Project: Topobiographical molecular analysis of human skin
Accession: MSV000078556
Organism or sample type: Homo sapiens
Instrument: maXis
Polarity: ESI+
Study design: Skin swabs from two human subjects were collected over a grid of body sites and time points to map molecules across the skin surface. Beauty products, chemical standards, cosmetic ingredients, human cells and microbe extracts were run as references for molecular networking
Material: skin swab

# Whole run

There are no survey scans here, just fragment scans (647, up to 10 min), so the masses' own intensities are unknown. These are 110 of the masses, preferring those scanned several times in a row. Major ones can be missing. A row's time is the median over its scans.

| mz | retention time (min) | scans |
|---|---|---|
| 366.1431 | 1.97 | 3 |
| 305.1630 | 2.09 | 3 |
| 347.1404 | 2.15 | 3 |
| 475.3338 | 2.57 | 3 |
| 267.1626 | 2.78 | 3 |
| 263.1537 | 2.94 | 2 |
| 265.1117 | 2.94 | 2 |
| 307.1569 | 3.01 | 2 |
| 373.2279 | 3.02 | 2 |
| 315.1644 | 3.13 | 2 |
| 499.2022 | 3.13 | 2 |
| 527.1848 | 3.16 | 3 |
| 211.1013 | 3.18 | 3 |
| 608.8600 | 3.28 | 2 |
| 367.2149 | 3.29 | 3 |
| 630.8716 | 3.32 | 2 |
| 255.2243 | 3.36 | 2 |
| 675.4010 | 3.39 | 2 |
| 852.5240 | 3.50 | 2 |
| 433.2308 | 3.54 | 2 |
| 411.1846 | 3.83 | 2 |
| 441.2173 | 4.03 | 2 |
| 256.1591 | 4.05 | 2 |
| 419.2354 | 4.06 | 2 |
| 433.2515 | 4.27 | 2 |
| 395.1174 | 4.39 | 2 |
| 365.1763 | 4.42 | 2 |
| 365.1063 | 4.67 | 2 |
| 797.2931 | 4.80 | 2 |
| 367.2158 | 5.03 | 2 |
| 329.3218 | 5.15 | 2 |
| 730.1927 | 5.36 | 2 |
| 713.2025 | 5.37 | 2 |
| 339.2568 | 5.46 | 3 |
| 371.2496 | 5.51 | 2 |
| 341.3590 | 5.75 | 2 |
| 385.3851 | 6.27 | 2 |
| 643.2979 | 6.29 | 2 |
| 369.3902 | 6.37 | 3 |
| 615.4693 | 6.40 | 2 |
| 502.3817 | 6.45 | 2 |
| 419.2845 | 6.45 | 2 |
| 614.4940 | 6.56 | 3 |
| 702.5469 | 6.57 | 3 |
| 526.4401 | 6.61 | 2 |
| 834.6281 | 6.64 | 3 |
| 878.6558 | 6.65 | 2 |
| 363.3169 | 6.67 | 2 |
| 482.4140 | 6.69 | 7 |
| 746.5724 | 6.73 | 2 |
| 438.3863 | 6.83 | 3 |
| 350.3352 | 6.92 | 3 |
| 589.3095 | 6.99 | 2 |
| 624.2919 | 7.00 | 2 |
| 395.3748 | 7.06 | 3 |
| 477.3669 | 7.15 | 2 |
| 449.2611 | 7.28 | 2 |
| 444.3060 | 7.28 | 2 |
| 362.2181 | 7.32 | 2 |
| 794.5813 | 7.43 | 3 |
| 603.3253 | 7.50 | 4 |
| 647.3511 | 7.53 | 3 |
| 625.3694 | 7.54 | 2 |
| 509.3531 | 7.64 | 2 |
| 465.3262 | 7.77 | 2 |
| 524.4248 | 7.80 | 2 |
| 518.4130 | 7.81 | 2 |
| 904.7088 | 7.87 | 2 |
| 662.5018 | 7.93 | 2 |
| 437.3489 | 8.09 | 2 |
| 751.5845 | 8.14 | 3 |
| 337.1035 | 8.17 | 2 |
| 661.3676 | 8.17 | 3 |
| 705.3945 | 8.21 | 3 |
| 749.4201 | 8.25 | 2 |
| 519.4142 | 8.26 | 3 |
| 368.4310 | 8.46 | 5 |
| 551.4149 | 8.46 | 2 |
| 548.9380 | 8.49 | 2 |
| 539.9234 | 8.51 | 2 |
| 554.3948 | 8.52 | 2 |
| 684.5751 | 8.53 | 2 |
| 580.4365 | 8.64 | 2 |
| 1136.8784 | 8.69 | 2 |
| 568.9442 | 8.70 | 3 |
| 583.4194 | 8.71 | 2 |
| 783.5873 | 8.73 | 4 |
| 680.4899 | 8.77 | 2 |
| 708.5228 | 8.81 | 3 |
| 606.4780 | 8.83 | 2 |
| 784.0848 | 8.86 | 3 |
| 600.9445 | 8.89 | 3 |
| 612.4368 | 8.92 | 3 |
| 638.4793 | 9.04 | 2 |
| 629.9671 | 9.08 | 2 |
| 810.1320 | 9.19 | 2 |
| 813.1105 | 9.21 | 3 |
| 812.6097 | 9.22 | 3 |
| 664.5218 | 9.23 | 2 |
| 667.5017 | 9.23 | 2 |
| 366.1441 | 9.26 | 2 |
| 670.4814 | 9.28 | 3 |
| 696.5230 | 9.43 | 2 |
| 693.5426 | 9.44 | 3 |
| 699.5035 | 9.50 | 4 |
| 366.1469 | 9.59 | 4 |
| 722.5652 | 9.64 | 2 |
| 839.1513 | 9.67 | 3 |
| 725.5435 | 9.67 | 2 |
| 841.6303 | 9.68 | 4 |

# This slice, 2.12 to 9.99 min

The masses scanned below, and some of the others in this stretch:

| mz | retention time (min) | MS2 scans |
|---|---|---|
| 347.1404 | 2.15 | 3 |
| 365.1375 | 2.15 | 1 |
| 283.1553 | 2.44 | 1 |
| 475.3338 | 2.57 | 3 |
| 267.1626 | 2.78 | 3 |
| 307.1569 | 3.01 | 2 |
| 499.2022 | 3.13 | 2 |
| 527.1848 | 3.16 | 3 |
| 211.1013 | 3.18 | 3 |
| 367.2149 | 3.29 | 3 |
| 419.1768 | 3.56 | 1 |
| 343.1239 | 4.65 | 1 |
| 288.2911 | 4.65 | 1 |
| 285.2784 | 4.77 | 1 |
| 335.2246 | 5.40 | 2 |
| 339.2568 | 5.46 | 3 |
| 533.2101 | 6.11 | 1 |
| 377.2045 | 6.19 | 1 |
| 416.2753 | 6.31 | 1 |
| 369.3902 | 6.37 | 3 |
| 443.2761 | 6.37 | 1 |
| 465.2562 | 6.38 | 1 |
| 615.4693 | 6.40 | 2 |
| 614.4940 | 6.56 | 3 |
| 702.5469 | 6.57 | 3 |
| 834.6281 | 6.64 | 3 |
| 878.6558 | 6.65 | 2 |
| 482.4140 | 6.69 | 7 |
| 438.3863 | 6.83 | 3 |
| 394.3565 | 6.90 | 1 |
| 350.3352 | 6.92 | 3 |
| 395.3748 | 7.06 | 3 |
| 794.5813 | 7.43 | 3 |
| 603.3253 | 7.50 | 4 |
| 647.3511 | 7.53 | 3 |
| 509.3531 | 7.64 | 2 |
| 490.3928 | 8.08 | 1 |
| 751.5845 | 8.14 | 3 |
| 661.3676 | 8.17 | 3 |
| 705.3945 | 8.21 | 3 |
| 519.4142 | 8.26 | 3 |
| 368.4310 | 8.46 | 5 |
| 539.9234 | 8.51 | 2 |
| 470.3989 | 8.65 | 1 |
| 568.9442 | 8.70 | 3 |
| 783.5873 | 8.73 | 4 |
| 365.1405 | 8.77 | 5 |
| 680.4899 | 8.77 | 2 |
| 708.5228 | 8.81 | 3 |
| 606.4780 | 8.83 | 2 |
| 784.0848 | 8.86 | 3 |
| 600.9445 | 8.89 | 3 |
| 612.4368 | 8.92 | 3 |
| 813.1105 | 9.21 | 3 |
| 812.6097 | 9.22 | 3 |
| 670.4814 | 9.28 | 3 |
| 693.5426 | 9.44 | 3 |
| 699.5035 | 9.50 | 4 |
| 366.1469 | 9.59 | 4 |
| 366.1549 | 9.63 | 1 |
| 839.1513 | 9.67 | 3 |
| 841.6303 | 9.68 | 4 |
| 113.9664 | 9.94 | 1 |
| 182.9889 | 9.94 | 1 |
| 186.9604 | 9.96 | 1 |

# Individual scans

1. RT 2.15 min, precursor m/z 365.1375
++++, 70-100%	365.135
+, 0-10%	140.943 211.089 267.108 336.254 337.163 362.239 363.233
Tentative composition C20H22NaO5+. Another ion of the same compound would help confirm this.

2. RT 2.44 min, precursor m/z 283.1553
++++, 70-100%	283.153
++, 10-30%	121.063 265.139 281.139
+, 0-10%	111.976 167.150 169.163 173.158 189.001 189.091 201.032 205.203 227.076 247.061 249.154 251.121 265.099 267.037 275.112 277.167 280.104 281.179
Tentative composition C15H23O5+. This scan alone may not settle the call.

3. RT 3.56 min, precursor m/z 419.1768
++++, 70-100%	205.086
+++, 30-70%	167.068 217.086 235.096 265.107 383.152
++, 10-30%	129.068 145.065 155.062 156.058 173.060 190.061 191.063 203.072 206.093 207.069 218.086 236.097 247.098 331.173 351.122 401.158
Reads as metal adduct ion.

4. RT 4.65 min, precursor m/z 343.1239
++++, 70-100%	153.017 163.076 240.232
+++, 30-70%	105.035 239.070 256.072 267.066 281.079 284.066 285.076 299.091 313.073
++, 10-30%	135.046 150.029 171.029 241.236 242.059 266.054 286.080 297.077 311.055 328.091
Reads as calcium adduct ion (CaC18H23O4+).

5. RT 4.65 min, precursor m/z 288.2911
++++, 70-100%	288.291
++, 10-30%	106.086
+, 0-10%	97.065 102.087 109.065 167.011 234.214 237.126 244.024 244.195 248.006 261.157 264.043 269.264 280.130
Tentative composition C17H38NO2+. This scan alone may not settle the call.

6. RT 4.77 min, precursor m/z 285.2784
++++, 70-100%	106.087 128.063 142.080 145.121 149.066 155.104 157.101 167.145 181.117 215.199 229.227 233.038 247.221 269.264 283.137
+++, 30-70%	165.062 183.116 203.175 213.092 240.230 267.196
Tentative composition C18H37O2+. This scan alone may not settle the call. Much of the strong signal is not assigned to this ion.

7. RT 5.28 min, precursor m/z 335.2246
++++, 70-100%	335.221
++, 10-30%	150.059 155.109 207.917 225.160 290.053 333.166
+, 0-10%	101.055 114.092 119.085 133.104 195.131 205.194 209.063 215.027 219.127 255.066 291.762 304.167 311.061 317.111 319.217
Tentative composition C20H31O4+. This scan alone may not settle the call.

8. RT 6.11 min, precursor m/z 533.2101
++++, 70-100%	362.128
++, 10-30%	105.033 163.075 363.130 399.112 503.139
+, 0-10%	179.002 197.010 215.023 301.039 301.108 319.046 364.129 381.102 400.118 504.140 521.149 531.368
Tentatively C#CCN(Cc1cc2c(=O)[nH]c(C)nc2cc1C)c1ccc(C(=O)NC(CCc2nn[nH]n2)C(=O)O)c(F)c1 (C26H25FN8O4, [M+H]+). This scan alone may not settle the call.
Possible structures for C26H25FN8O4 [M+H]+ (probability): 66% C#CCN(Cc1cc2c(=O)[nH]c(C)nc2cc1C)c1ccc(C(=O)NC(CCc2nn[nH]n2)C(=O)O)c(F)c1 | 34% none of these

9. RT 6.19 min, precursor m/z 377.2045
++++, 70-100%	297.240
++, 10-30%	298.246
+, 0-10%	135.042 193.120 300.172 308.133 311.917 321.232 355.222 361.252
[M+Na]+ of C16H35O6P; a weak lead is 2-(2-dodecoxyethoxy)ethyl dihydrogen phosphate, CCCCCCCCCCCCOCCOCCOP(=O)(O)O or something close to it.
Peak formulas, by exact mass: 297.240 C16H34NaO3+ (HPO3 lost)

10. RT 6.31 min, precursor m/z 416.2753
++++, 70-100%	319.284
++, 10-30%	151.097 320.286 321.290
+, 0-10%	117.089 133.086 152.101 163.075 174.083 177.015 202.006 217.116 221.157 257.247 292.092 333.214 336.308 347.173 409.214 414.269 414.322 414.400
Tentative composition C23H39NNaO4+. Another ion of the same compound would help confirm this.

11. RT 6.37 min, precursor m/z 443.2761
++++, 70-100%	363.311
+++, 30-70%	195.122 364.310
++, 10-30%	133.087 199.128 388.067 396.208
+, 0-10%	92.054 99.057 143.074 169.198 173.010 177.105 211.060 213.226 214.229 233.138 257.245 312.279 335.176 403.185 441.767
[M+H]+ of C20H43O8P; a weak lead is CCCCCCCCCCCCOCCOCCOCCOCCOP(=O)(O)O or something close to it. This scan alone may not settle the call.
Peak formulas, by exact mass: 133.087 C6H13O3+ | 195.122 C8H19O5+ | 233.138 C11H21O5+ | 257.245 C16H33O2+ (C4H11O6P lost) | 363.311 C20H43O5+ (HPO3 lost)

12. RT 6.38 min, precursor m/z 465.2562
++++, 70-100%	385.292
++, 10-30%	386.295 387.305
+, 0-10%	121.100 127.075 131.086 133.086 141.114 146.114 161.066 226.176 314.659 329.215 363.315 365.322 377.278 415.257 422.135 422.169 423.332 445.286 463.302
Appears at about the same time as scan 11, and the two masses fit one molecule, C20H43O8P, as [M+H]+ there and [M+Na]+ here. [M+Na]+ of C20H43O8P; a weak lead is CCCCCCCCCCCCOCCOCCOCCOCCOP(=O)(O)O or something close to it. Another ion of the same compound would help confirm this.
Peak formulas, by exact mass: 121.100 C9H13+ | 127.075 C7H11O2+ | 131.086 C10H11+ | 133.086 C6H13O3+ | 385.292 C20H42NaO5+ (HPO3 lost)

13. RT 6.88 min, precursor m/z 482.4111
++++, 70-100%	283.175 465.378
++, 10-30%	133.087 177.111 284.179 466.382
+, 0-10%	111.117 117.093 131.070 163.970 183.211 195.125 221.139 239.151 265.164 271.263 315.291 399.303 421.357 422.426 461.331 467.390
C25H56NO7+; most likely C25H52O7 as [M+NH4]+. No structure assigned. Class: Organooxygen compounds.
Peak formulas, by exact mass: 111.117 C8H15+ | 131.070 C6H11O3+ | 183.211 C13H27+ | 265.164 C12H25O6+ | 283.175 C12H27O7+ (C13H29N lost) | 465.378 C25H53O7+ (NH3 lost)
Possible structures for C25H52O7 [M+NH4]+ (probability): 33% CCCCCCCCCCCCCOCCOCCOCCOCCOCCOCCO | 15% CC(C)CCCCCCCCCCOCCOCCOCCOCCOCCOCCO | 52% none of these

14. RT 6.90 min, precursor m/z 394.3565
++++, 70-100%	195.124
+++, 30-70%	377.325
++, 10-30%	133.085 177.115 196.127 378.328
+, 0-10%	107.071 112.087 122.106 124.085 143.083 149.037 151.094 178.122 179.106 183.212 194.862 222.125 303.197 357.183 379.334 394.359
C21H48NO5+; most likely C21H44O5 as [M+NH4]+. No structure assigned.

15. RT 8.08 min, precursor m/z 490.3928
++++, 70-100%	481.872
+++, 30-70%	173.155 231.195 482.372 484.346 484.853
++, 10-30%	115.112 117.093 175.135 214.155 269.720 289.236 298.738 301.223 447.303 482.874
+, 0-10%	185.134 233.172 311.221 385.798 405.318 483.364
Tentative composition C30H52NO4+. This scan alone may not settle the call. Much of the strong signal is not assigned to this ion.

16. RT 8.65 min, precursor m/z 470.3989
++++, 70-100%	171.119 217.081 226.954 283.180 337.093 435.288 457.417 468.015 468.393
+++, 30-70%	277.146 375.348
Tentative composition C31H52NO2+. Another ion of the same compound would help confirm this.

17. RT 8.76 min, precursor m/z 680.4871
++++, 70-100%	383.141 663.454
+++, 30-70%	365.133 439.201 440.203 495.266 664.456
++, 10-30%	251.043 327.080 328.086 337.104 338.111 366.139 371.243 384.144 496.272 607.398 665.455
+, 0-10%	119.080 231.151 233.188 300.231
Likely Tris(2,4-di-tert-butylphenyl)phosphate, CC(C)(C)c1ccc(OP(=O)(Oc2ccc(C(C)(C)C)cc2C(C)(C)C)Oc2ccc(C(C)(C)C)cc2C(C)(C)C)c(C(C)(C)C)c1 (C42H63O4P, [M+NH4]+).
Peak formulas, by exact mass: 233.188 C16H25O+ | 251.043 C12H12O4P+ | 300.231 C20H30NO+ | 383.141 C22H24O4P+ | 439.201 C26H32O4P+ | 495.266 C30H40O4P+ (C12H27N lost) | 663.454 C42H64O4P+ (NH3 lost)
Possible structures for C42H63O4P [M+NH4]+ (probability): 81% Tris(2,4-di-tert-butylphenyl)phosphate, CC(C)(C)c1ccc(OP(=O)(Oc2ccc(C(C)(C)C)cc2C(C)(C)C)Oc2ccc(C(C)(C)C)cc2C(C)(C)C)c(C(C)(C)C)c1 | 19% none of these

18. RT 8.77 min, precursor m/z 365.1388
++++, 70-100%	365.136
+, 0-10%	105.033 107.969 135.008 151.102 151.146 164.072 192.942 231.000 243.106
Tentative composition C20H22NaO5+. This scan alone may not settle the call.

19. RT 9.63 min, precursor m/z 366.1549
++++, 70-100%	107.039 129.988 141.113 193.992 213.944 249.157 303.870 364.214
Tentative composition C16H25NNaO7+. Another ion of the same compound would help confirm this.

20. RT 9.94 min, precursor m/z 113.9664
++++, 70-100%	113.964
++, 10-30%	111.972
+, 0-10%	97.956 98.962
Reads as inorganic or metal-containing ion. This scan alone may not settle the call.

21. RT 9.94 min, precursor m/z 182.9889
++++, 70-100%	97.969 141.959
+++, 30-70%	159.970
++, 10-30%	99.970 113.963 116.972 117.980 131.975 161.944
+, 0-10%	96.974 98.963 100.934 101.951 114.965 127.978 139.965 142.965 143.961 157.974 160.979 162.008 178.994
Reads as inorganic or metal-containing ion.

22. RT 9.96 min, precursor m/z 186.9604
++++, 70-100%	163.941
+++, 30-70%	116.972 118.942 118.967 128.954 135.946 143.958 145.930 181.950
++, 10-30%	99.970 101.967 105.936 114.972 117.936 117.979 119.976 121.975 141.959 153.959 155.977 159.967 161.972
Reads as inorganic or metal-containing ion. This scan alone may not settle the call.

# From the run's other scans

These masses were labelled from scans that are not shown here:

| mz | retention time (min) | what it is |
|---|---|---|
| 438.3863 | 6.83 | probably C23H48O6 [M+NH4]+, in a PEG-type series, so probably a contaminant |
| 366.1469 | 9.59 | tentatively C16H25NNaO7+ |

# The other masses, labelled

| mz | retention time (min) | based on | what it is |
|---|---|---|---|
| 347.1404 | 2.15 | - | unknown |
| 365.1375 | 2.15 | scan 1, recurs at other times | tentatively C20H22NaO5+ (perhaps background, or a peak's tail) |
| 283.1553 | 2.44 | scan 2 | tentatively C15H23O5+ |
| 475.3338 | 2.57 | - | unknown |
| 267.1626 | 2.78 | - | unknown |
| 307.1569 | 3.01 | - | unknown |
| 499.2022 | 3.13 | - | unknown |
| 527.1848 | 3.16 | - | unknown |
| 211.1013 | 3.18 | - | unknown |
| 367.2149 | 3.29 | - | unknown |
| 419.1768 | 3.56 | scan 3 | probably a metal adduct ion |
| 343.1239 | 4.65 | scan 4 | probably a calcium adduct ion |
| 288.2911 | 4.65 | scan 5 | tentatively C17H38NO2+ |
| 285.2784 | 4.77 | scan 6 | tentatively C18H37O2+ (the spectrum may be mixed) |
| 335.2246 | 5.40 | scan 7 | tentatively C20H31O4+ |
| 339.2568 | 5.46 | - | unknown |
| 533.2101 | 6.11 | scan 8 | tentatively C#CCN(Cc1cc2c(=O)[nH]c(C)nc2cc1C)c1ccc(C(=O)NC(CCc2nn[nH]n2)C(=O)O)c(F)c1, C26H25FN8O4 [M+H]+ |
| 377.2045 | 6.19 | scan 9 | tentatively 2-(2-dodecoxyethoxy)ethyl dihydrogen phosphate or an isomer, C16H35O6P [M+Na]+, usually a lab contaminant |
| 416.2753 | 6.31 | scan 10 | tentatively C23H39NNaO4+ |
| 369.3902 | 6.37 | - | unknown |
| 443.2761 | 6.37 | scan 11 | tentatively CCCCCCCCCCCCOCCOCCOCCOCCOP(=O)(O)O or an isomer, C20H43O8P [M+H]+, usually a lab contaminant |
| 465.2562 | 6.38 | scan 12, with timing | probably [M+Na]+ of the molecule that gives 443.2761 (tentatively CCCCCCCCCCCCOCCOCCOCCOCCOP(=O)(O)O or an isomer), usually a lab contaminant |
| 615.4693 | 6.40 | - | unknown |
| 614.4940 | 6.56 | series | likely a PEG-type polymer or detergent, one of a series with steps of C2H4O |
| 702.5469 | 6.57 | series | likely a PEG-type polymer or detergent, one of a series with steps of C2H4O |
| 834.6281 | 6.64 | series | likely a PEG-type polymer or detergent, one of a series with steps of C2H4O |
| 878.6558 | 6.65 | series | likely a PEG-type polymer or detergent, one of a series with steps of C2H4O |
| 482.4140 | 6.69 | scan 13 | probably C25H52O7 [M+NH4]+, in a PEG-type series, so probably a contaminant |
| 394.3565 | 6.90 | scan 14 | probably C21H44O5 [M+NH4]+ |
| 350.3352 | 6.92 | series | likely a PEG-type polymer or detergent, one of a series with steps of C2H4O |
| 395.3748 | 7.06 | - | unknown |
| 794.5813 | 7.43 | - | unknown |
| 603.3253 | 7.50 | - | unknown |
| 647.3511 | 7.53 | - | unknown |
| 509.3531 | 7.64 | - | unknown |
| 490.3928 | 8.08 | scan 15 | tentatively C30H52NO4+ (the spectrum may be mixed) |
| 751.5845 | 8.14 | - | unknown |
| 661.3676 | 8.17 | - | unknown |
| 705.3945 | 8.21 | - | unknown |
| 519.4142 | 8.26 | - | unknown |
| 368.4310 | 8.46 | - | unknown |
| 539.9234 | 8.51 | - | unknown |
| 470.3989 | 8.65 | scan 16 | tentatively C31H52NO2+ |
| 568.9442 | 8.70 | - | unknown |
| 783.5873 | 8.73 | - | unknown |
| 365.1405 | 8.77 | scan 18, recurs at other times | tentatively C20H22NaO5+ (perhaps background, or a peak's tail) |
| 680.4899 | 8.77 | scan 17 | likely Tris(2,4-di-tert-butylphenyl)phosphate, C42H63O4P [M+NH4]+, usually a lab contaminant |
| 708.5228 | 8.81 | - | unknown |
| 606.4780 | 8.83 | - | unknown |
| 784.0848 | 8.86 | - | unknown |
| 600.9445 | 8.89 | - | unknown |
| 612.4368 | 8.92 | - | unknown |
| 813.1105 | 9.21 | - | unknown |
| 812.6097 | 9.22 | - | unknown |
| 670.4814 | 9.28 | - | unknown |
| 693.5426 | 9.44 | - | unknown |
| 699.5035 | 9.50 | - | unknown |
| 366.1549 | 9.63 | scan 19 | tentatively C16H25NNaO7+ |
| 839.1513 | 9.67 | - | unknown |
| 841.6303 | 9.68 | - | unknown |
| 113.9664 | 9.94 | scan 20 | probably an inorganic or metal-containing ion |
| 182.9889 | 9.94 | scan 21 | probably an inorganic or metal-containing ion |
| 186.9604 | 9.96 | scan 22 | probably an inorganic or metal-containing ion |

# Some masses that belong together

- At 6.37 min, 2 masses probably come from one molecule, tentatively CCCCCCCCCCCCOCCOCCOCCOCCOP(=O)(O)O or an isomer (C20H43O8P), usually a lab contaminant: 443.2761 [M+H]+ and 465.2562 [M+Na]+.